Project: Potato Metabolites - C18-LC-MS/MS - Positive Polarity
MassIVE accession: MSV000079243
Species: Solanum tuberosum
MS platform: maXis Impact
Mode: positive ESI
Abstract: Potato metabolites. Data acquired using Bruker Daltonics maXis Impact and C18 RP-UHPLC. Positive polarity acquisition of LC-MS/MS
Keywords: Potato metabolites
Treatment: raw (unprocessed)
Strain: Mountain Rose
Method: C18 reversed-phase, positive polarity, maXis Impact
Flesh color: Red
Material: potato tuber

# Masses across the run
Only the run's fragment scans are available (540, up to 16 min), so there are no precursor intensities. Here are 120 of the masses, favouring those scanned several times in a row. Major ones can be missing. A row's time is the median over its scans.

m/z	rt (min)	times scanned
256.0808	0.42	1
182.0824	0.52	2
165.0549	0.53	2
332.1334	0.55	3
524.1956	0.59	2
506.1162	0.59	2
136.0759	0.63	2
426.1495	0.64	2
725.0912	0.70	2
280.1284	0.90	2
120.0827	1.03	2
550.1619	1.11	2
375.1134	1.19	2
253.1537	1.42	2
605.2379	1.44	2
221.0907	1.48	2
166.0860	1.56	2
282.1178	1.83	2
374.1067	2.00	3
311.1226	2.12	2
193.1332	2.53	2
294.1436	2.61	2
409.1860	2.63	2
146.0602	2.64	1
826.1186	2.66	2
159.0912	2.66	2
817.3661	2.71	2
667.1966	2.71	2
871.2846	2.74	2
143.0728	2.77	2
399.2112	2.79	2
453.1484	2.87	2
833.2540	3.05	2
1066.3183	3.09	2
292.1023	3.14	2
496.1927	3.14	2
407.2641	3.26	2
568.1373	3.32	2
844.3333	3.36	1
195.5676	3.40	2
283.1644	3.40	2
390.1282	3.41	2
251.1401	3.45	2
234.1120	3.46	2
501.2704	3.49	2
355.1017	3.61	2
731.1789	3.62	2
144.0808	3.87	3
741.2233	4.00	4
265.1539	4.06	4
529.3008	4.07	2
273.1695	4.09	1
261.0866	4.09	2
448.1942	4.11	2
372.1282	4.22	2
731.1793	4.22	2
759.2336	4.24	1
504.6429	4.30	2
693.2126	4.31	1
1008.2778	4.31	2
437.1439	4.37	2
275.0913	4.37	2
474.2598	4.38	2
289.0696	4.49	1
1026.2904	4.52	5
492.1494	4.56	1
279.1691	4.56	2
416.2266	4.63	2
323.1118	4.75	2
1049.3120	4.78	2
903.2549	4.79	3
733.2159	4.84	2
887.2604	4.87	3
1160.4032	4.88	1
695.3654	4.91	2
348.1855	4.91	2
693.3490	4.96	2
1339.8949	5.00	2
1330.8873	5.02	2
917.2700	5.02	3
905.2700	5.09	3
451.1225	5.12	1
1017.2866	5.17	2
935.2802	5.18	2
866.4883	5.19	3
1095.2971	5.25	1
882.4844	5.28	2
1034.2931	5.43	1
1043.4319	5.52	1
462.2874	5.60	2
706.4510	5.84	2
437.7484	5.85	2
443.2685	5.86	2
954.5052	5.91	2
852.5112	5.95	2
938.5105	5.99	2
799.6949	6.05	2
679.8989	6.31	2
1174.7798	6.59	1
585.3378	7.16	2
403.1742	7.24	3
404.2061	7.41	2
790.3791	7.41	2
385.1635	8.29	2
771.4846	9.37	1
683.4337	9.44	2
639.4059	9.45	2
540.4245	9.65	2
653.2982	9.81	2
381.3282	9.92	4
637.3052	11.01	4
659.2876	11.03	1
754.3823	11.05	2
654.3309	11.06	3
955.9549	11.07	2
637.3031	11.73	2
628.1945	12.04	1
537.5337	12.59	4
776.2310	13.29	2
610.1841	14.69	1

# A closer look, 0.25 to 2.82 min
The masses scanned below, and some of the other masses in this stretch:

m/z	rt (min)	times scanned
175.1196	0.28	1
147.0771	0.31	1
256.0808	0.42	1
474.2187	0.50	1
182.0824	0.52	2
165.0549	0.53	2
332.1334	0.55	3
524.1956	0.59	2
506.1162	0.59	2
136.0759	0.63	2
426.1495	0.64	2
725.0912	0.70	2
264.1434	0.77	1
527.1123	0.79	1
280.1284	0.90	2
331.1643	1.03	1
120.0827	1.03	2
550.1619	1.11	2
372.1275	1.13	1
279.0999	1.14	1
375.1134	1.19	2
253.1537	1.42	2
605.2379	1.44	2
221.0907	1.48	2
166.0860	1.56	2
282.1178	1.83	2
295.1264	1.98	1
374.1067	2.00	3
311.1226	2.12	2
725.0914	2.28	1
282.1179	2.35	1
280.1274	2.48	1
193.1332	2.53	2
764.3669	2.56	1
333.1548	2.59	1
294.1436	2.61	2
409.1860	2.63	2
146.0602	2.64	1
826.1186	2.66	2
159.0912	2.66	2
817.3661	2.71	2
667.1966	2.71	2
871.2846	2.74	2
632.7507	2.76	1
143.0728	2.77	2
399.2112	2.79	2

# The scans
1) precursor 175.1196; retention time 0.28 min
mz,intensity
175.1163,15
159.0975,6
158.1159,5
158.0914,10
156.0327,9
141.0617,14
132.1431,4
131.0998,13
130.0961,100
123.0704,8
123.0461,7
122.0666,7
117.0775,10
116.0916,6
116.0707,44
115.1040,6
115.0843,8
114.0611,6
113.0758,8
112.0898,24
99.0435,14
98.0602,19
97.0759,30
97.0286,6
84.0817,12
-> Composition C6H15N4O2+; not identified further. This scan alone may not settle the call.

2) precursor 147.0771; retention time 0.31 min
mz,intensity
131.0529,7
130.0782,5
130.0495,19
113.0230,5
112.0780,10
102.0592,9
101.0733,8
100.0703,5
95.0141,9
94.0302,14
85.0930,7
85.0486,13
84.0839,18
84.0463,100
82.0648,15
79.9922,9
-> Likely formula C5H10N2O3 ([M+H]+, ion C5H11N2O3+). Much of the strong signal is not assigned to this ion.

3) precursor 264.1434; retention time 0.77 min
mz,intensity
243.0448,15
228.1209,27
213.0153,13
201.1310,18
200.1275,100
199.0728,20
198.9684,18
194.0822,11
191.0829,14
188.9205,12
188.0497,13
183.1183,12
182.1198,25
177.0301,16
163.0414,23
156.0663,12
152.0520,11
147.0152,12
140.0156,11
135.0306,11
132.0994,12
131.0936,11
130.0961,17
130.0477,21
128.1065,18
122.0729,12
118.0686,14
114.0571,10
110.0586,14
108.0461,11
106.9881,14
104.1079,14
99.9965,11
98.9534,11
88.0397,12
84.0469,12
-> Ion formula probably C11H22NO6+. Much of the strong signal is not assigned to this ion.

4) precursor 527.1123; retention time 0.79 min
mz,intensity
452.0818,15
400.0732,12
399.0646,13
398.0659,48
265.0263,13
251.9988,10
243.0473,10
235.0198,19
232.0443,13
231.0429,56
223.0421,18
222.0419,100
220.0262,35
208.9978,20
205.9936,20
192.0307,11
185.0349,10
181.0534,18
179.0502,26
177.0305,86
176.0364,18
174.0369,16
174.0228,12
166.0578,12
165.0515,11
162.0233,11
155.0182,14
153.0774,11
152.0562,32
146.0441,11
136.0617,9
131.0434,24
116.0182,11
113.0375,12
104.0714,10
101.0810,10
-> Neutral losses: C2H5NO2 to 452.0818. Fragments with one fitting formula: 104.0714 C4H10NO2+.

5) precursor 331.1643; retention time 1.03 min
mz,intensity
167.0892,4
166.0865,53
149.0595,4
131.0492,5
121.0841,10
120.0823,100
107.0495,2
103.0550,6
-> Composition C18H23N2O4+; not identified further.

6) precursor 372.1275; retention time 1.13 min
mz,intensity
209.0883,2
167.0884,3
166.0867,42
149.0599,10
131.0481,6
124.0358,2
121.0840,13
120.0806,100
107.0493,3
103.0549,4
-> Likely formula C16H21NO9 ([M+H]+, ion C16H22NO9+). (p = 0.89).
Possible structures for C16H21NO9 [M+H]+ (probability):
O=C(NC(Cc1ccccc1)C(=O)O)OC1OC(CO)C(O)C(O)C1O, p=14%
none of these, p=86%
Annotated peaks:
166.0867 C9H12NO2+
149.0599 C9H9O2+
120.0806 C8H10N+
103.0549 C8H7+

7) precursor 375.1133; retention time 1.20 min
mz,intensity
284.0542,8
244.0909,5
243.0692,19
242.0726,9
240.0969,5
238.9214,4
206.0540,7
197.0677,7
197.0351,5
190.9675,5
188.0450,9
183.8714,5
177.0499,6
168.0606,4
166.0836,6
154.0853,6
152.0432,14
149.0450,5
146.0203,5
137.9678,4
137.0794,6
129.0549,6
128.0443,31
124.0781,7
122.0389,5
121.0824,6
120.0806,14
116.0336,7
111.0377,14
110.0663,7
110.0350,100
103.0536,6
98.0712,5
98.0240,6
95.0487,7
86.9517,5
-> [M+H]+ of C13H18N4O9; best candidate, uncertain: Nc1c(C(=O)NC(CC(=O)O)C(=O)O)ncn1C1OC(CO)C(O)C1O. (p = 0.64).
Possible structures for C13H18N4O9 [M+H]+ (probability):
Nc1c(C(=O)NC(CC(=O)O)C(=O)O)ncn1C1OC(CO)C(O)C1O, p=64%
none of these, p=36%
Annotated peaks:
240.0969 C10H14N3O4+
197.0677 C7H9N4O3+
188.0450 C9H6N3O2+
177.0499 C5H9N2O5+
168.0606 C3H10N3O5+
146.0203 C3H4N3O4+
129.0549 C6H9O3+
120.0806 C8H10N+
116.0336 C4H6NO3+
110.0350 C4H4N3O+
103.0536 C8H7+
98.0712 C4H8N3+
98.0240 C4H4NO2+
95.0487 C6H7O+

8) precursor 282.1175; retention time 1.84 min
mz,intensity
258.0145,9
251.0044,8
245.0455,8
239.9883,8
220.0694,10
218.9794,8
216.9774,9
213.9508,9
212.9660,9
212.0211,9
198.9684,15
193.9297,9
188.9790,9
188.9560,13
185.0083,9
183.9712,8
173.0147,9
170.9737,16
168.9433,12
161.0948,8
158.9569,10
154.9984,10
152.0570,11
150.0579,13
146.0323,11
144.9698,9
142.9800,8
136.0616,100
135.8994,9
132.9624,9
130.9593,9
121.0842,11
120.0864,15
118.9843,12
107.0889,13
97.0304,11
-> Ion formula probably C11H16N5O4+. This scan alone may not settle the call. Much of the strong signal is not assigned to this ion.

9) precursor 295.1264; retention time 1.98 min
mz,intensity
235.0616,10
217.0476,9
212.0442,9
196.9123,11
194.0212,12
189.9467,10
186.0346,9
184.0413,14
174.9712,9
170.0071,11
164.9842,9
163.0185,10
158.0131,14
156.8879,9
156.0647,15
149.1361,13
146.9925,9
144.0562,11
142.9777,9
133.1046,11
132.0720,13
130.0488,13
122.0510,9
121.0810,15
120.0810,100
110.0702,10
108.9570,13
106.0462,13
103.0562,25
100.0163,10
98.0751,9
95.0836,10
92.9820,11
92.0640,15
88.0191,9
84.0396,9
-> Ion formula probably C12H20N2NaO5+. Another ion of the same compound would help confirm this.

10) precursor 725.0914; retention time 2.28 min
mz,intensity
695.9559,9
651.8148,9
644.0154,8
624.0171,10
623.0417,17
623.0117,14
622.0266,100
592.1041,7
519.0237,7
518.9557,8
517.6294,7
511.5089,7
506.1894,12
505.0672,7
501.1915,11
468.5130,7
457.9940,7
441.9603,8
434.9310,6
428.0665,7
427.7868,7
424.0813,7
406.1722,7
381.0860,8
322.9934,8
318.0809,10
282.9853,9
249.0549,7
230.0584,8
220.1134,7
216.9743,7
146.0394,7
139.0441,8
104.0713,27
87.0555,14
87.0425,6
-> Fragments with one fitting formula: 104.0713 C4H10NO2+, 87.0555 C3H7N2O+.

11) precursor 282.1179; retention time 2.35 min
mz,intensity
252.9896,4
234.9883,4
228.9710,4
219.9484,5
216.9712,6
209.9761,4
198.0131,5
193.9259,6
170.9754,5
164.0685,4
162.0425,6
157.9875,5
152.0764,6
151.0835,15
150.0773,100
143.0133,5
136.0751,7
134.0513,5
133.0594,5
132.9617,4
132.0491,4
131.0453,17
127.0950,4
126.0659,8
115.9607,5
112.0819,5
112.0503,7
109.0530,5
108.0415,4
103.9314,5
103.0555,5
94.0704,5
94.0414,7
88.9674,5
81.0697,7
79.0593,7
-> Ion formula probably C11H16N5O4+. This scan alone may not settle the call. (p = 0.83).
Annotated peaks:
150.0773 C6H8N5+
136.0751 C8H10NO+
131.0453 C4H7N2O3+
126.0659 C5H8N3O+
112.0503 C4H6N3O+
81.0697 C6H9+

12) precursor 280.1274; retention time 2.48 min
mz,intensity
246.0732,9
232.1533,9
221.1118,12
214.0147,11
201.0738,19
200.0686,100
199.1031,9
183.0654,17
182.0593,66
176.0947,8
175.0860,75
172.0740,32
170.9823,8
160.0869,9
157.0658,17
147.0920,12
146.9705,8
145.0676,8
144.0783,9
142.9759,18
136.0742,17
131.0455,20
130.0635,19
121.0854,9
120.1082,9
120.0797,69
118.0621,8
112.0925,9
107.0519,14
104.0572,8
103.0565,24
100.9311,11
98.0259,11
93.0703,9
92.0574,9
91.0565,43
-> Fragments with one fitting formula: 93.0703 C7H9+.

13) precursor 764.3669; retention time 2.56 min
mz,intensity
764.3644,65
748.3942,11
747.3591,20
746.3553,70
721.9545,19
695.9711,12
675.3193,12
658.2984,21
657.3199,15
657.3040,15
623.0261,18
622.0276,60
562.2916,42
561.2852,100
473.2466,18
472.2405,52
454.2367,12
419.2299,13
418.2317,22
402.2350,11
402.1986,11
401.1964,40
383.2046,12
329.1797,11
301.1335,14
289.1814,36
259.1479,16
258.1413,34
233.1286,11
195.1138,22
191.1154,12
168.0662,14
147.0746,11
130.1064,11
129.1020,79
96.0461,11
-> [M+H]+ of C31H53N7O15; a weak lead is CC(=O)NC1C(O)OC(CO)C(O)C1OC(C)C(=O)NC(C)C(=O)NC(CCC(=O)NC(CCCCN)C(=O)NC(C)C(=O)NC(C)C(=O)O)C(=O)O or something close to it. (p = 0.57).
Annotated peaks:
764.3644 C31H54N7O15+ precursor
746.3553 C31H52N7O14+ loss of H2O
675.3193 C28H47N6O13+ loss of C3H7NO2
657.3199 C26H49N4O15+
657.3040 C25H47N5O15+•
562.2916 C20H44N5O13+
301.1335 C20H17N2O+
289.1814 C18H25O3+
259.1479 C20H19+
258.1413 C6H20N5O6+
233.1286 C13H17N2O2+
195.1138 C10H15N2O2+
168.0662 C8H10NO3+
129.1020 C6H13N2O+

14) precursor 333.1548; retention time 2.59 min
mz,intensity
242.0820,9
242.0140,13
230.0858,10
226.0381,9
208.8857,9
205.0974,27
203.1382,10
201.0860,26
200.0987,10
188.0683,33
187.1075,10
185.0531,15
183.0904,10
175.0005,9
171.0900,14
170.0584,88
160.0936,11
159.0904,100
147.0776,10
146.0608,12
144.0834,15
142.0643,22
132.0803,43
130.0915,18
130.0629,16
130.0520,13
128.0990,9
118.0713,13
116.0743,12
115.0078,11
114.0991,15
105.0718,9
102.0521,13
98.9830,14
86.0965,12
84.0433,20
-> Ion formula probably C16H21N4O4+. (p = 0.59).
Possible structures for C16H20N4O4 [M+H]+ (probability):
NC(=O)C(N)CCC(=O)NC(Cc1c[nH]c2ccccc12)C(=O)O, p=16%
tryptophylglutamine, NC(=O)CCC(NC(=O)C(N)Cc1c[nH]c2ccccc12)C(=O)O, p=9%
Glutaminyl-tryptophan, NC(=O)CCC(N)C(=O)NC(Cc1c[nH]c2ccccc12)C(=O)O, p=6%
none of these, p=69%
Annotated peaks:
242.0820 C14H12NO3+ loss of C2H9N3O
205.0974 C11H13N2O2+
201.0860 C8H13N2O4+
188.0683 C9H8N4O+•
187.1075 C8H15N2O3+
146.0608 C9H8NO+
142.0643 C10H8N+
132.0803 C9H10N+
130.0520 C8H6N2+•
86.0965 C5H12N+

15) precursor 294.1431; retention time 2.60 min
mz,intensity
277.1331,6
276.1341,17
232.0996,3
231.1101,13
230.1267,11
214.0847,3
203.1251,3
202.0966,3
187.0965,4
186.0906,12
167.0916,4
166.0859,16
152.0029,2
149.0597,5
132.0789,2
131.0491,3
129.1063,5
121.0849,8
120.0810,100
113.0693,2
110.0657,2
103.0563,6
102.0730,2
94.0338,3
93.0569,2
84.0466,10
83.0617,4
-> [M+H]+ of C14H19N3O4; probably Gln-Phe, NC(=O)CCC(N)C(=O)NC(Cc1ccccc1)C(=O)O or a near isomer. (p = 0.73).
Annotated peaks:
276.1341 C14H18N3O3+ loss of H2O
186.0906 C12H12NO+
166.0859 C9H12NO2+
149.0597 C9H9O2+
120.0810 C8H10N+

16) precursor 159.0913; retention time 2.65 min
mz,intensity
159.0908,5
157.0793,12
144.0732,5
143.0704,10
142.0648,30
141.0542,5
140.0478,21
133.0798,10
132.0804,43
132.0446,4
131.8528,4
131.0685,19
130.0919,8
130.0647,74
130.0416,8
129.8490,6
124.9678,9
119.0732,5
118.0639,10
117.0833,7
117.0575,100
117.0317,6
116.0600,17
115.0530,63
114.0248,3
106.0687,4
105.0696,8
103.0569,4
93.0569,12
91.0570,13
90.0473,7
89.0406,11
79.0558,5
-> Ion formula probably C10H11N2+. Possibly formed in the source. (p = 0.79).
Annotated peaks:
159.0908 C10H11N2+ precursor
142.0648 C10H8N+ loss of NH3
132.0804 C9H10N+ loss of HCN
130.0647 C9H8N+ loss of CH3N
117.0575 C8H7N+•
105.0696 C8H9+ loss of C2H2N2
93.0569 C6H7N+•

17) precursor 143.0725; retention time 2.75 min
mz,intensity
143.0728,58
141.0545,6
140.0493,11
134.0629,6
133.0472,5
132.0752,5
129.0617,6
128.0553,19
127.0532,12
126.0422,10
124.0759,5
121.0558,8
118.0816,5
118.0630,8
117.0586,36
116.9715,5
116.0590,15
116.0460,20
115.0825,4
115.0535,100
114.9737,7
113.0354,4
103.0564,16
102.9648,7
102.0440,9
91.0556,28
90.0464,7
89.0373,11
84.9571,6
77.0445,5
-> Fragments with one fitting formula: 115.0535 C9H7+.

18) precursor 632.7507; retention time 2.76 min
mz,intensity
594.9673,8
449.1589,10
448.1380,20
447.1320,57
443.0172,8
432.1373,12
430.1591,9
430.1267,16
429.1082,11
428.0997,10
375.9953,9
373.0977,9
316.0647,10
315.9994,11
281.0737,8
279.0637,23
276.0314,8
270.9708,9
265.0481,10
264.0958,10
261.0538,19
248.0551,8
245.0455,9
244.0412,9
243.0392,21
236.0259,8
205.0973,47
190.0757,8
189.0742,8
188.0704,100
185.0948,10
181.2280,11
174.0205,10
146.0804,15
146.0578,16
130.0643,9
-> Fragments with one fitting formula: 146.0804 C6H12NO3+, 130.0643 C9H8N+.

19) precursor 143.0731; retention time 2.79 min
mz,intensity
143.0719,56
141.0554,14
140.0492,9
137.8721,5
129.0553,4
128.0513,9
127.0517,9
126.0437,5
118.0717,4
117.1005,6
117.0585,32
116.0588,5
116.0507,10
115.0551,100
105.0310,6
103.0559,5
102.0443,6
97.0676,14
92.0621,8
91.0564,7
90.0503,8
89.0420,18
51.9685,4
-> Neutral losses: CH2O2 to 97.0676, 3 H2O to 89.0420. Fragments with one fitting formula: 115.0551 C9H7+.

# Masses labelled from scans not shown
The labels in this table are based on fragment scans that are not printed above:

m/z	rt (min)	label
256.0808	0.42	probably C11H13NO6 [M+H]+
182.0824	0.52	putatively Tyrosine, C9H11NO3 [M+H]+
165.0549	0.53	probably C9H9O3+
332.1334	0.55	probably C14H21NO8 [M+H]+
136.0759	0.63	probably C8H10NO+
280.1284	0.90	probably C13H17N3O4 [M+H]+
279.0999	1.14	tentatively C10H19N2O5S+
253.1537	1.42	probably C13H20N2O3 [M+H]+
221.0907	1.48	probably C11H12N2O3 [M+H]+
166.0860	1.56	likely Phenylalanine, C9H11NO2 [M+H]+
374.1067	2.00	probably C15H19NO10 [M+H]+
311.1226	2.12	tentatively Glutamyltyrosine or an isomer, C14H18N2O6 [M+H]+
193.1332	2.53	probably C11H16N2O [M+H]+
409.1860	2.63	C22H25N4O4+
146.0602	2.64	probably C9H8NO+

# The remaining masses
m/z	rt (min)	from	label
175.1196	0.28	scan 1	probably C6H15N4O2+
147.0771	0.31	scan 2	probably C5H10N2O3 [M+H]+ (the spectrum may be mixed)
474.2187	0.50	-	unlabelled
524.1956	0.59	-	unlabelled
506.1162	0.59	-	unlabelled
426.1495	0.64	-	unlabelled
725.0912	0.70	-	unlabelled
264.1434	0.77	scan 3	tentatively C11H22NO6+ (the spectrum may be mixed)
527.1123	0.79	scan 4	unlabelled
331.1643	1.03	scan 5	probably C18H23N2O4+
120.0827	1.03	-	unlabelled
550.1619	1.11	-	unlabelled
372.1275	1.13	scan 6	probably C16H21NO9 [M+H]+
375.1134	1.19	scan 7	tentatively Nc1c(C(=O)NC(CC(=O)O)C(=O)O)ncn1C1OC(CO)C(O)C1O, C13H18N4O9 [M+H]+
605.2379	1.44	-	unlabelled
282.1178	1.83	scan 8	tentatively C11H16N5O4+ (the spectrum may be mixed)
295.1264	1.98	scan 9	tentatively C12H20N2NaO5+
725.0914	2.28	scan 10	unlabelled
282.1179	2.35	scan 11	tentatively C11H16N5O4+
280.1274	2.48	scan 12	unlabelled
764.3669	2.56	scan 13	tentatively CC(=O)NC1C(O)OC(CO)C(O)C1OC(C)C(=O)NC(C)C(=O)NC(CCC(=O)NC(CCCCN)C(=O)NC(C)C(=O)NC(C)C(=O)O)C(=O)O or an isomer, C31H53N7O15 [M+H]+
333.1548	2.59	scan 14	tentatively C16H21N4O4+
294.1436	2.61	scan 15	likely Gln-Phe or an isomer, C14H19N3O4 [M+H]+
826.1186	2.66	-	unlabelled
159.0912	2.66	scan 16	tentatively C10H11N2+
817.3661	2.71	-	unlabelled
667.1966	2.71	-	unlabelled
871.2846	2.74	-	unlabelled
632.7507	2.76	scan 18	unlabelled
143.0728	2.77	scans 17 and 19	unlabelled
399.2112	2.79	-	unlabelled